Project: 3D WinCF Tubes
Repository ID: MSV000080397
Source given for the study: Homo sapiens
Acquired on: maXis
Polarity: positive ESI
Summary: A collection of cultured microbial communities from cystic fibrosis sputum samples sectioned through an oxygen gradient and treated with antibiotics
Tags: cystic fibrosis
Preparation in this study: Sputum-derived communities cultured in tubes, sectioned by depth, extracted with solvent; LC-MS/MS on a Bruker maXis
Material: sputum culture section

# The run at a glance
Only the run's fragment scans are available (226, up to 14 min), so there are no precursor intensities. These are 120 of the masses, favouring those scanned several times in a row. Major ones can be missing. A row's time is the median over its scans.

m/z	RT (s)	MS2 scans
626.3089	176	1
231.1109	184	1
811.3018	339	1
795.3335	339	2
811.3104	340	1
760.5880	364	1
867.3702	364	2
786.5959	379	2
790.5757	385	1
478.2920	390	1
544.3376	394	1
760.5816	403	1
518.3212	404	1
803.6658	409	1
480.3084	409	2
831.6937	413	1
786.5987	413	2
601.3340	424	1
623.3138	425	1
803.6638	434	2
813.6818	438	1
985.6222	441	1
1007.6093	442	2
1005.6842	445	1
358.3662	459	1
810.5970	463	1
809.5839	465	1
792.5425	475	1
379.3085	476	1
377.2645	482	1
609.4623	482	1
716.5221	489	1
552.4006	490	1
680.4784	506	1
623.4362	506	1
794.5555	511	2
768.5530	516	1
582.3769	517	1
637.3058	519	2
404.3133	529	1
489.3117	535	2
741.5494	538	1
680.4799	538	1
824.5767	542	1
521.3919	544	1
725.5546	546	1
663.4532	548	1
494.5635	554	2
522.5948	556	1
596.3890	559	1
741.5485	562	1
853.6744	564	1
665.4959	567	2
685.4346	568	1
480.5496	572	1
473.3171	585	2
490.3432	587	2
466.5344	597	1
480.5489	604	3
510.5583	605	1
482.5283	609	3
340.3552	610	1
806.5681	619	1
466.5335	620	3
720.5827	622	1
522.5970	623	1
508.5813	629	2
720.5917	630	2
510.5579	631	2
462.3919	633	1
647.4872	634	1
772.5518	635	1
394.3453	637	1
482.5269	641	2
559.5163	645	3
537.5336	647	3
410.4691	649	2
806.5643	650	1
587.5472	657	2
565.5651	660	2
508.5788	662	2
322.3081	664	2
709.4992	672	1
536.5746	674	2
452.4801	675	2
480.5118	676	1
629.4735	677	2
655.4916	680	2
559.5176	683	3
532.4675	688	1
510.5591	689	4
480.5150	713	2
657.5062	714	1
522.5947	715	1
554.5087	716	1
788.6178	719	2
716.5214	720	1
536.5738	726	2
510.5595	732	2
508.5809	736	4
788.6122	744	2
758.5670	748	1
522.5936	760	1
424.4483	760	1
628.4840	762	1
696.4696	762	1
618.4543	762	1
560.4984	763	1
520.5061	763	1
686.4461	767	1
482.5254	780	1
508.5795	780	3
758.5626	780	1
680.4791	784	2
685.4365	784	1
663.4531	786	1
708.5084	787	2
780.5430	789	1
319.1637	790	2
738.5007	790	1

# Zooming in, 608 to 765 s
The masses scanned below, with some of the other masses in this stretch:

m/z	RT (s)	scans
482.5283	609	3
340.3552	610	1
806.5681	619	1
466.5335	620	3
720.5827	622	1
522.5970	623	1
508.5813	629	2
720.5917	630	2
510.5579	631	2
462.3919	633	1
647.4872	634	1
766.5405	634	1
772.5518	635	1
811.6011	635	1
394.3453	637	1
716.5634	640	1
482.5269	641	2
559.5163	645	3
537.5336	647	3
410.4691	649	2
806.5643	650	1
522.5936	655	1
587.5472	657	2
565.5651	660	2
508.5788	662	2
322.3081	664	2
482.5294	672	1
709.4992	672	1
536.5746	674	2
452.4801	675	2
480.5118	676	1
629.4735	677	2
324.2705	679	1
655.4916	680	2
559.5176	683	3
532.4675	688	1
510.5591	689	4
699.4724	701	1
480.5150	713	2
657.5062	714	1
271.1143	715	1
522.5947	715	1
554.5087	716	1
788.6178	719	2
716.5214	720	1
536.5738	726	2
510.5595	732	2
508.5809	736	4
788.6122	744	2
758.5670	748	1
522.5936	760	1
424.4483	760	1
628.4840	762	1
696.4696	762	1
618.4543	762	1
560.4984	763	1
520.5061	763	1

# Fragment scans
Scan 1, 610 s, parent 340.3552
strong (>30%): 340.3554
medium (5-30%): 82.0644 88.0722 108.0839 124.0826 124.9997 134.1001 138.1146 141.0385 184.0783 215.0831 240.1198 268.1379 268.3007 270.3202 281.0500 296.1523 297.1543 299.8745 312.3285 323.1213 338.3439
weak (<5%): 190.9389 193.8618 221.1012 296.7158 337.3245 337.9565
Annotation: Tentative composition C22H46NO+. This spectrum alone may not be enough to confirm it.

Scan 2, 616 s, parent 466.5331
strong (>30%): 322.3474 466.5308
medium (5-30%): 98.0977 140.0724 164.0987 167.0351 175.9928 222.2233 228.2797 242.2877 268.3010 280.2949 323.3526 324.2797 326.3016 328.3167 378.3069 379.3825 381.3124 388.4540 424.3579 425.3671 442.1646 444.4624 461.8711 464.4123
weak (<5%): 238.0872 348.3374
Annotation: Tentative composition C32H68N+. A better scan would help confirm this.

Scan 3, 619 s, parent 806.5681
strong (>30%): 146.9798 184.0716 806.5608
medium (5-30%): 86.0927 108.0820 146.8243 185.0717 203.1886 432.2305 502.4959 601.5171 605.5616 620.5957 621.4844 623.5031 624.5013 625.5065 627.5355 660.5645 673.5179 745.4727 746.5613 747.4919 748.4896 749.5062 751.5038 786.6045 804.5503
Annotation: A weak lead: PC 38:6, C46H80NO8P, [M+H]+.
Fragment ions:
  806.5608: C46H81NO8P+ precursor
  749.5062: C43H74O8P+ loss of C3H7N
  748.4896: C42H71NO8P+ loss of C4H10
  747.4919: C43H72O8P+ loss of C3H9N
  627.5355: C41H71O4+
  620.5957: C40H78NO3+
  601.5171: C39H69O4+
  502.4959: C34H64NO+

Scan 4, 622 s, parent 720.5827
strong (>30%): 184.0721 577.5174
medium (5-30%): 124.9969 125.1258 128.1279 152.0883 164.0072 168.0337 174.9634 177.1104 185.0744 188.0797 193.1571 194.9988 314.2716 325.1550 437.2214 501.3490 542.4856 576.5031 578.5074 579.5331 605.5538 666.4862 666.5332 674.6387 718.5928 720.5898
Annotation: A weak lead: PC O-32:0, C40H82NO7P, [M+H]+. A better scan would help confirm this.
Fragment ions:
  720.5898: C40H83NO7P+ precursor
  579.5331: C37H71O4+
  577.5174: C37H69O4+
  193.1571: C13H21O+

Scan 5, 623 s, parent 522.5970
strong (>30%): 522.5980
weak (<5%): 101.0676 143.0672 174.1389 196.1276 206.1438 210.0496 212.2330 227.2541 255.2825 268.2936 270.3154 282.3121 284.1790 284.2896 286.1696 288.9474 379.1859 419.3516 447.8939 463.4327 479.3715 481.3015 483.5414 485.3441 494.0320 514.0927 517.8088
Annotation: Tentative composition C36H76N+.

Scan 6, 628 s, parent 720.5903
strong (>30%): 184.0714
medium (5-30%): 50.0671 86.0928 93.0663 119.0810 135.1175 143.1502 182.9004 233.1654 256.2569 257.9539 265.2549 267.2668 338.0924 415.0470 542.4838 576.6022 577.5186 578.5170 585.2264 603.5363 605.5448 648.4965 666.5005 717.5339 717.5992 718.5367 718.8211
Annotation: Level 3: PC O-32:0 | C40H82NO7P | [M+H]+.
Fragment ions:
  648.4965: C35H71NO7P+ loss of C5H12
  603.5363: C39H71O4+
  577.5186: C37H69O4+
  576.6022: C39H78NO+
  267.2668: C18H35O+
  135.1175: C10H15+

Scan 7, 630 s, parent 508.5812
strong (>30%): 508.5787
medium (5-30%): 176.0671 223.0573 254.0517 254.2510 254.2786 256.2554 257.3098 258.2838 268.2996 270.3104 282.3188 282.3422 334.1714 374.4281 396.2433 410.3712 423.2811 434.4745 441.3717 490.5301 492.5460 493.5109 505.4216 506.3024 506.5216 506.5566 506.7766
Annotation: Tentative composition C35H74N+. A better scan would help confirm this. Some main peaks are unassigned, so the spectrum may be mixed.

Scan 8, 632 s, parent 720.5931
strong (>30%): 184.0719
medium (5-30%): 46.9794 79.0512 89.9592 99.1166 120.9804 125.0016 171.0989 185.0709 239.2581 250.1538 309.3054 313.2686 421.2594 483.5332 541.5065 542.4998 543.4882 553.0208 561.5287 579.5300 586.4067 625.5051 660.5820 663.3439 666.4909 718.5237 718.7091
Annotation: [M+H]+ of PC O-32:0, C40H82NO7P (rule-based lipid annotation). Only the total of carbons and double bonds is known.
Fragment ions:
  579.5300: C37H71O4+
  543.4882: C33H68O3P+
  250.1538: C11H25NO3P+
  99.1166: C7H15+

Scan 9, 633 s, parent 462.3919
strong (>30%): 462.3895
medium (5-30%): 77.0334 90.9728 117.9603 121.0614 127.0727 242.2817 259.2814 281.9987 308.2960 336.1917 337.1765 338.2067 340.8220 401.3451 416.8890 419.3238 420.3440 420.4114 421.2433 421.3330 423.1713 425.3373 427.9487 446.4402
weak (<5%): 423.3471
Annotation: Composition C27H53NNaO3+; not identified further. This ion alone may not settle the call.

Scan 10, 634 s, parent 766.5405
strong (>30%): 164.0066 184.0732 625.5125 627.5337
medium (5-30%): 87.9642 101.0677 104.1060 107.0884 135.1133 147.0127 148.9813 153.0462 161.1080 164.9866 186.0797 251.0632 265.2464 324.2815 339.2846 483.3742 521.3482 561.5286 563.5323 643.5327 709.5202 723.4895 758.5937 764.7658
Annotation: Tentative composition C43H77NO8P+.
Fragment ions:
  723.4895: C41H72O8P+ loss of C2H5N
  709.5202: C41H74O7P+ loss of C2H3NO
  643.5327: C41H71O5+
  627.5337: C41H71O4+
  104.1060: C5H14NO+

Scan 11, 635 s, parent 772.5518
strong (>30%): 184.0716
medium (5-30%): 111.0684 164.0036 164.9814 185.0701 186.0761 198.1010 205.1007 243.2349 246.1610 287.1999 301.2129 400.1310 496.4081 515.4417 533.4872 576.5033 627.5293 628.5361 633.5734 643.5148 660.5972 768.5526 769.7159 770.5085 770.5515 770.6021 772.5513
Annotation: A weak lead: PC 34:2;O2, C42H80NO10P, [M+H-H2O]+.
Fragment ions:
  772.5513: C42H79NO9P+ precursor
  628.5361: C37H75NO4P+
  515.4417: C34H59O3+
  496.4081: C26H59NO5P+
  301.2129: C20H29O2+
  287.1999: C19H27O2+
  205.1007: C16H13+

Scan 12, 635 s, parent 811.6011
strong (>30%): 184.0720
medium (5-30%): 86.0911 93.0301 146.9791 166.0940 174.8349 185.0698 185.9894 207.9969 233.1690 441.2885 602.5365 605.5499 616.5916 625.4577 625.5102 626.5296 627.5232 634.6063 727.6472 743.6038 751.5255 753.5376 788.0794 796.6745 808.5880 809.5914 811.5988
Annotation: A weak lead: PC 38:4, C46H84NO8P, [M+H]+. The selected precursor is its M+1 isotope peak.

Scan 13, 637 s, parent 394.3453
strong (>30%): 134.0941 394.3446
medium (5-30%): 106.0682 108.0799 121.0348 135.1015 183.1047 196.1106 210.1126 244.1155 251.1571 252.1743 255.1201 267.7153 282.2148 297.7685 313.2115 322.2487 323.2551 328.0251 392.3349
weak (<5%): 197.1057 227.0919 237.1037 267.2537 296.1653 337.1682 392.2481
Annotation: Composition C28H44N+; not identified further.

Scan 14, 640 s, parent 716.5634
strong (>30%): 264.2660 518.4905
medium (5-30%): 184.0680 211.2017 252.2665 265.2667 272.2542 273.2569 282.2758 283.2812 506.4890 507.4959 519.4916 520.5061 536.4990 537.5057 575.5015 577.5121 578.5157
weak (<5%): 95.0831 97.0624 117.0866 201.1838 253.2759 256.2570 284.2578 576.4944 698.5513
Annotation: A weak lead: HexCer 34:1;O3, C40H77NO9, [M+H]+.
Fragment ions:
  698.5513: C40H76NO8+ loss of H2O
  578.5157: C36H68NO4+
  577.5121: C37H69O4+
  575.5015: C37H67O4+
  537.5057: C38H65O+
  536.4990: C34H66NO3+
  520.5061: C34H66NO2+
  518.4905: C34H64NO2+
  506.4890: C33H64NO2+
  284.2578: C17H34NO2+
  282.2758: C18H36NO+
  273.2569: C20H33+
  264.2660: C18H34N+
  252.2665: C17H34N+

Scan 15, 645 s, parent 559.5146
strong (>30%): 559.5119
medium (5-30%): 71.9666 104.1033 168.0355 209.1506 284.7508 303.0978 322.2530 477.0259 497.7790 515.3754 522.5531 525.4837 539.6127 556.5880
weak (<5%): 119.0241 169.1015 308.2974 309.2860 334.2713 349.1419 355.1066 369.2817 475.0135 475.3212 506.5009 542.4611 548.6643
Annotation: Tentative composition C34H68N2NaO2+. This ion alone may not settle the call.

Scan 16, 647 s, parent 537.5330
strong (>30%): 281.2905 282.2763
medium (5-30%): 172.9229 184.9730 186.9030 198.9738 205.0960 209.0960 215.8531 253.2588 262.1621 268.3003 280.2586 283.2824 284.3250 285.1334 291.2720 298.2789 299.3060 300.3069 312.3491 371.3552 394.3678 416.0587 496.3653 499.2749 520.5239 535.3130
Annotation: C34H69N2O2+; most likely C34H68N2O2 as [M+H]+. No structure assigned. A better scan would help confirm this.
Fragment ions:
  394.3678: C25H48NO2+
  299.3060: C18H39N2O+
  282.2763: C18H36NO+
  268.3003: C18H38N+
Ranked candidates for C34H68N2O2 [M+H]+:
  N-[2-(hexadecanoylamino)ethyl]hexadecanamide, CCCCCCCCCCCCCCCC(=O)NCCNC(=O)CCCCCCCCCCCCCCC (24%)
  2-hexyl-N-[2-(2-hexyldecanoylamino)ethyl]decanamide, CCCCCCCCC(CCCCCC)C(=O)NCCNC(=O)C(CCCCCC)CCCCCCCC (3%)
  none of these (73%)

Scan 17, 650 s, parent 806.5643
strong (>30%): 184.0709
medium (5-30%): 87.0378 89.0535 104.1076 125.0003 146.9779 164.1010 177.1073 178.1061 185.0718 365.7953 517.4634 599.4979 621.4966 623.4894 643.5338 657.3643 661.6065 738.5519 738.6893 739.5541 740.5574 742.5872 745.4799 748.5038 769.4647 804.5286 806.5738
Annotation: Tentative composition C46H81NO8P+. A better scan would help confirm this.

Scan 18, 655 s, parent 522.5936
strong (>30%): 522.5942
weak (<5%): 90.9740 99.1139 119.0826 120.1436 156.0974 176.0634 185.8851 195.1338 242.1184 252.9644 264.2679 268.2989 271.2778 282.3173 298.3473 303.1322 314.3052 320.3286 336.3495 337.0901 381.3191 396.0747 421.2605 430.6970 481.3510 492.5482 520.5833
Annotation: Tentative composition C36H76N+. A better scan would help confirm this.

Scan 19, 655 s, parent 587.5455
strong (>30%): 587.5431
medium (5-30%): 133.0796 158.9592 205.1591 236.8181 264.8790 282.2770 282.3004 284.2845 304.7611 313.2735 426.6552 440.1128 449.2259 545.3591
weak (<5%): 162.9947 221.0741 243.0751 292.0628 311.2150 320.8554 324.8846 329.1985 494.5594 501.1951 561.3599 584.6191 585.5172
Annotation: Tentative composition C36H72N2NaO2+. This ion alone may not settle the call.

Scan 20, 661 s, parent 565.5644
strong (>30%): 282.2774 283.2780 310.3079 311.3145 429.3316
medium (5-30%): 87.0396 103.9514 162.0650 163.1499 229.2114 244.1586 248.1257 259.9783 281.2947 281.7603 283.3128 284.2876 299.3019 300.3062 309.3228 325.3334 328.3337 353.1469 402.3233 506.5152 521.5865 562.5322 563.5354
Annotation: Composition C36H73N2O2+; not identified further. A better scan would help confirm this.

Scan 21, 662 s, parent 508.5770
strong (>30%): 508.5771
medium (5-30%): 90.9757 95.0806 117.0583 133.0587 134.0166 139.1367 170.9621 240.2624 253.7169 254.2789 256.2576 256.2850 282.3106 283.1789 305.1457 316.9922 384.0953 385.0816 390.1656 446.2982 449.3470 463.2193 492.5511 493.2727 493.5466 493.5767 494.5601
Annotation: Tentative composition C35H74N+. A better scan would help confirm this. Some main peaks are unassigned, so the spectrum may be mixed.

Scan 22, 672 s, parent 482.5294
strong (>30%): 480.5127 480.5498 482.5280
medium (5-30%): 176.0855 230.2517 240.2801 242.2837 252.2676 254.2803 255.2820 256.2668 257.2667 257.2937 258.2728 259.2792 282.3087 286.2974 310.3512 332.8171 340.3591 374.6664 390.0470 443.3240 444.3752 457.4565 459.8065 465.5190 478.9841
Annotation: Composition C32H68NO+; not identified further. A better scan would help confirm this.

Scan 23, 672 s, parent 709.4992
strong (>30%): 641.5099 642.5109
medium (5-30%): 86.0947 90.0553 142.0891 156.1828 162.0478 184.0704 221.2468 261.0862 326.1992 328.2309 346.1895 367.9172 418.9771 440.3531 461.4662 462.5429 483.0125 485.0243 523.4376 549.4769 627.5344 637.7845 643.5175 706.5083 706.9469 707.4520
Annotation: Fragments with one fitting formula: 90.0553 C3H8NO2+, 86.0947 C5H12N+. No formula scored well. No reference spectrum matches.

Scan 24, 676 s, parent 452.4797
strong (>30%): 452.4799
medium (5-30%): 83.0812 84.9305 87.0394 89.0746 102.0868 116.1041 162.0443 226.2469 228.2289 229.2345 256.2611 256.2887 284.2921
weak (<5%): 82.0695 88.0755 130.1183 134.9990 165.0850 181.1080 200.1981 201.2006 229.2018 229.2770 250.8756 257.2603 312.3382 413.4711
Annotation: Tentative composition C30H62NO+. A better scan would help confirm this.

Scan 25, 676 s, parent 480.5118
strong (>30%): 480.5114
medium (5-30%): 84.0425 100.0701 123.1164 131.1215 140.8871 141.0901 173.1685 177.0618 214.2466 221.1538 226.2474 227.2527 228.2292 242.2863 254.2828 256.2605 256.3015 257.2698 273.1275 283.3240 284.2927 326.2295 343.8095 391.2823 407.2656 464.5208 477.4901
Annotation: Tentative composition C32H66NO+. A better scan would help confirm this.

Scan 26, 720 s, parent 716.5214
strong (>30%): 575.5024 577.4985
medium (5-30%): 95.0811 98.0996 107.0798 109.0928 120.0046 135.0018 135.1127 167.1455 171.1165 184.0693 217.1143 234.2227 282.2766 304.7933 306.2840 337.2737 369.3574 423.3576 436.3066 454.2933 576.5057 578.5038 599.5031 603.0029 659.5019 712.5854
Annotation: Composition C39H75NO8P+; not identified further. Likely class: Glycerophospholipids.
Fragment ions:
  659.5019: C37H72O7P+ loss of C2H3NO
  575.5024: C37H67O4+
  454.2933: C21H45NO7P+
  436.3066: C25H42NO5+
  423.3576: C23H52O4P+
  337.2737: C21H37O3+
  282.2766: C18H36NO+
  234.2227: C16H28N+
  171.1165: C13H15+

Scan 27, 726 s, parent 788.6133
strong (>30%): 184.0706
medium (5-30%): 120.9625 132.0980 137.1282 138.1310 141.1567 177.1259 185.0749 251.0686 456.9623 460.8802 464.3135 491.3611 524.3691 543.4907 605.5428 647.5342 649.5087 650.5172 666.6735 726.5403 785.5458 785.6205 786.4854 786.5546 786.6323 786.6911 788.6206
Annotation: PC 36:1, C44H86NO8P, [M+H]+; phosphatidylcholine by its class-specific fragments. Sum composition; the individual chains are not resolved.
Fragment ions:
  788.6206: C44H87NO8P+ precursor
  726.5403: C41H77NO7P+
  649.5087: C36H74O7P+
  647.5342: C37H76O6P+
  543.4907: C33H68O3P+
  524.3691: C26H55NO7P+
  464.3135: C23H47NO6P+
  177.1259: C12H17O+

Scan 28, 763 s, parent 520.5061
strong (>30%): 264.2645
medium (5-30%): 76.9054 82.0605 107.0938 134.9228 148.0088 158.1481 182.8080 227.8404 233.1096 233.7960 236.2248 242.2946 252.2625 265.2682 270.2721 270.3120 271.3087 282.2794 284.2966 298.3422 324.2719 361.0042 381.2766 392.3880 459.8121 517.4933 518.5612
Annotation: [M+H-H2O]+ of Cer 18:1;O2/16:0, C34H67NO3 (rule-based lipid annotation).
Fragment ions:
  392.3880: C26H50NO+
  282.2794: C18H36NO+

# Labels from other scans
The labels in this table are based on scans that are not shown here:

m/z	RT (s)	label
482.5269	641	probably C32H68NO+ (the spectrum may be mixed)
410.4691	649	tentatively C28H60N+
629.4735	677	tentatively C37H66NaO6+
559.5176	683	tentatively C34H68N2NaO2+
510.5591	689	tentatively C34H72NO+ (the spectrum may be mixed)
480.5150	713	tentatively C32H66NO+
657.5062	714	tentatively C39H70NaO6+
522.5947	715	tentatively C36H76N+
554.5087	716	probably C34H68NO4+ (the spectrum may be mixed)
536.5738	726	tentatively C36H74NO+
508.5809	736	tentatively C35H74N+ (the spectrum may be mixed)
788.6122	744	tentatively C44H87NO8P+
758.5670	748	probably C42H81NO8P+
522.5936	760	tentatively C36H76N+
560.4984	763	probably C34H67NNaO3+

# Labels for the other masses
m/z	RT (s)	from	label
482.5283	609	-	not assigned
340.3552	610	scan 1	tentatively C22H46NO+
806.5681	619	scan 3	tentatively PC 38:6, C46H80NO8P [M+H]+
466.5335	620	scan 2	tentatively C32H68N+
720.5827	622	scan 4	tentatively PC O-32:0, C40H82NO7P [M+H]+
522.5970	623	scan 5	tentatively C36H76N+
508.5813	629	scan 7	tentatively C35H74N+ (the spectrum may be mixed)
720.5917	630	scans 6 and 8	PC O-32:0, C40H82NO7P [M+H]+
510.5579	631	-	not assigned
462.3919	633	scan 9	probably C27H53NNaO3+
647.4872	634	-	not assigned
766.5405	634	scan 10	tentatively C43H77NO8P+
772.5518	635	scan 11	tentatively PC 34:2;O2, C42H80NO10P [M+H-H2O]+
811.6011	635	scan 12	perhaps an isotope peak of C46H85NO8P+
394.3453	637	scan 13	probably C28H44N+
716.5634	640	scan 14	tentatively HexCer 34:1;O3, C40H77NO9 [M+H]+
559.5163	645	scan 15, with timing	probably [M+Na]+ of the molecule that gives 537.5336 (C34H68N2O2)
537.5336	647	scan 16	probably C34H68N2O2 [M+H]+
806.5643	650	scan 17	tentatively C46H81NO8P+
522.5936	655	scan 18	tentatively C36H76N+
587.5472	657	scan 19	tentatively C36H72N2NaO2+
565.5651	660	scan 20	probably C36H73N2O2+
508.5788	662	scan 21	tentatively C35H74N+ (the spectrum may be mixed)
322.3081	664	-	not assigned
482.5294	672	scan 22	probably C32H68NO+
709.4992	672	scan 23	not assigned
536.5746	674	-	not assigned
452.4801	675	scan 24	tentatively C30H62NO+
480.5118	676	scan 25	tentatively C32H66NO+
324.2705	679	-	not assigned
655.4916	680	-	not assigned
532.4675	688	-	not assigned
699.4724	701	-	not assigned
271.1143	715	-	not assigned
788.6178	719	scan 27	PC 36:1, C44H86NO8P [M+H]+
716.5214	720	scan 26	C39H75NO8P+
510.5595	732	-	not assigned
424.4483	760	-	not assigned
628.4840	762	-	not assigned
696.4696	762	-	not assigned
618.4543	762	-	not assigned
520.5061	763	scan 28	Cer 18:1;O2/16:0, C34H67NO3 [M+H-H2O]+

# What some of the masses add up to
- At 647 s, 2 masses probably come from one molecule, C34H68N2O2: 537.5336 [M+H]+ and 559.5163 [M+Na]+.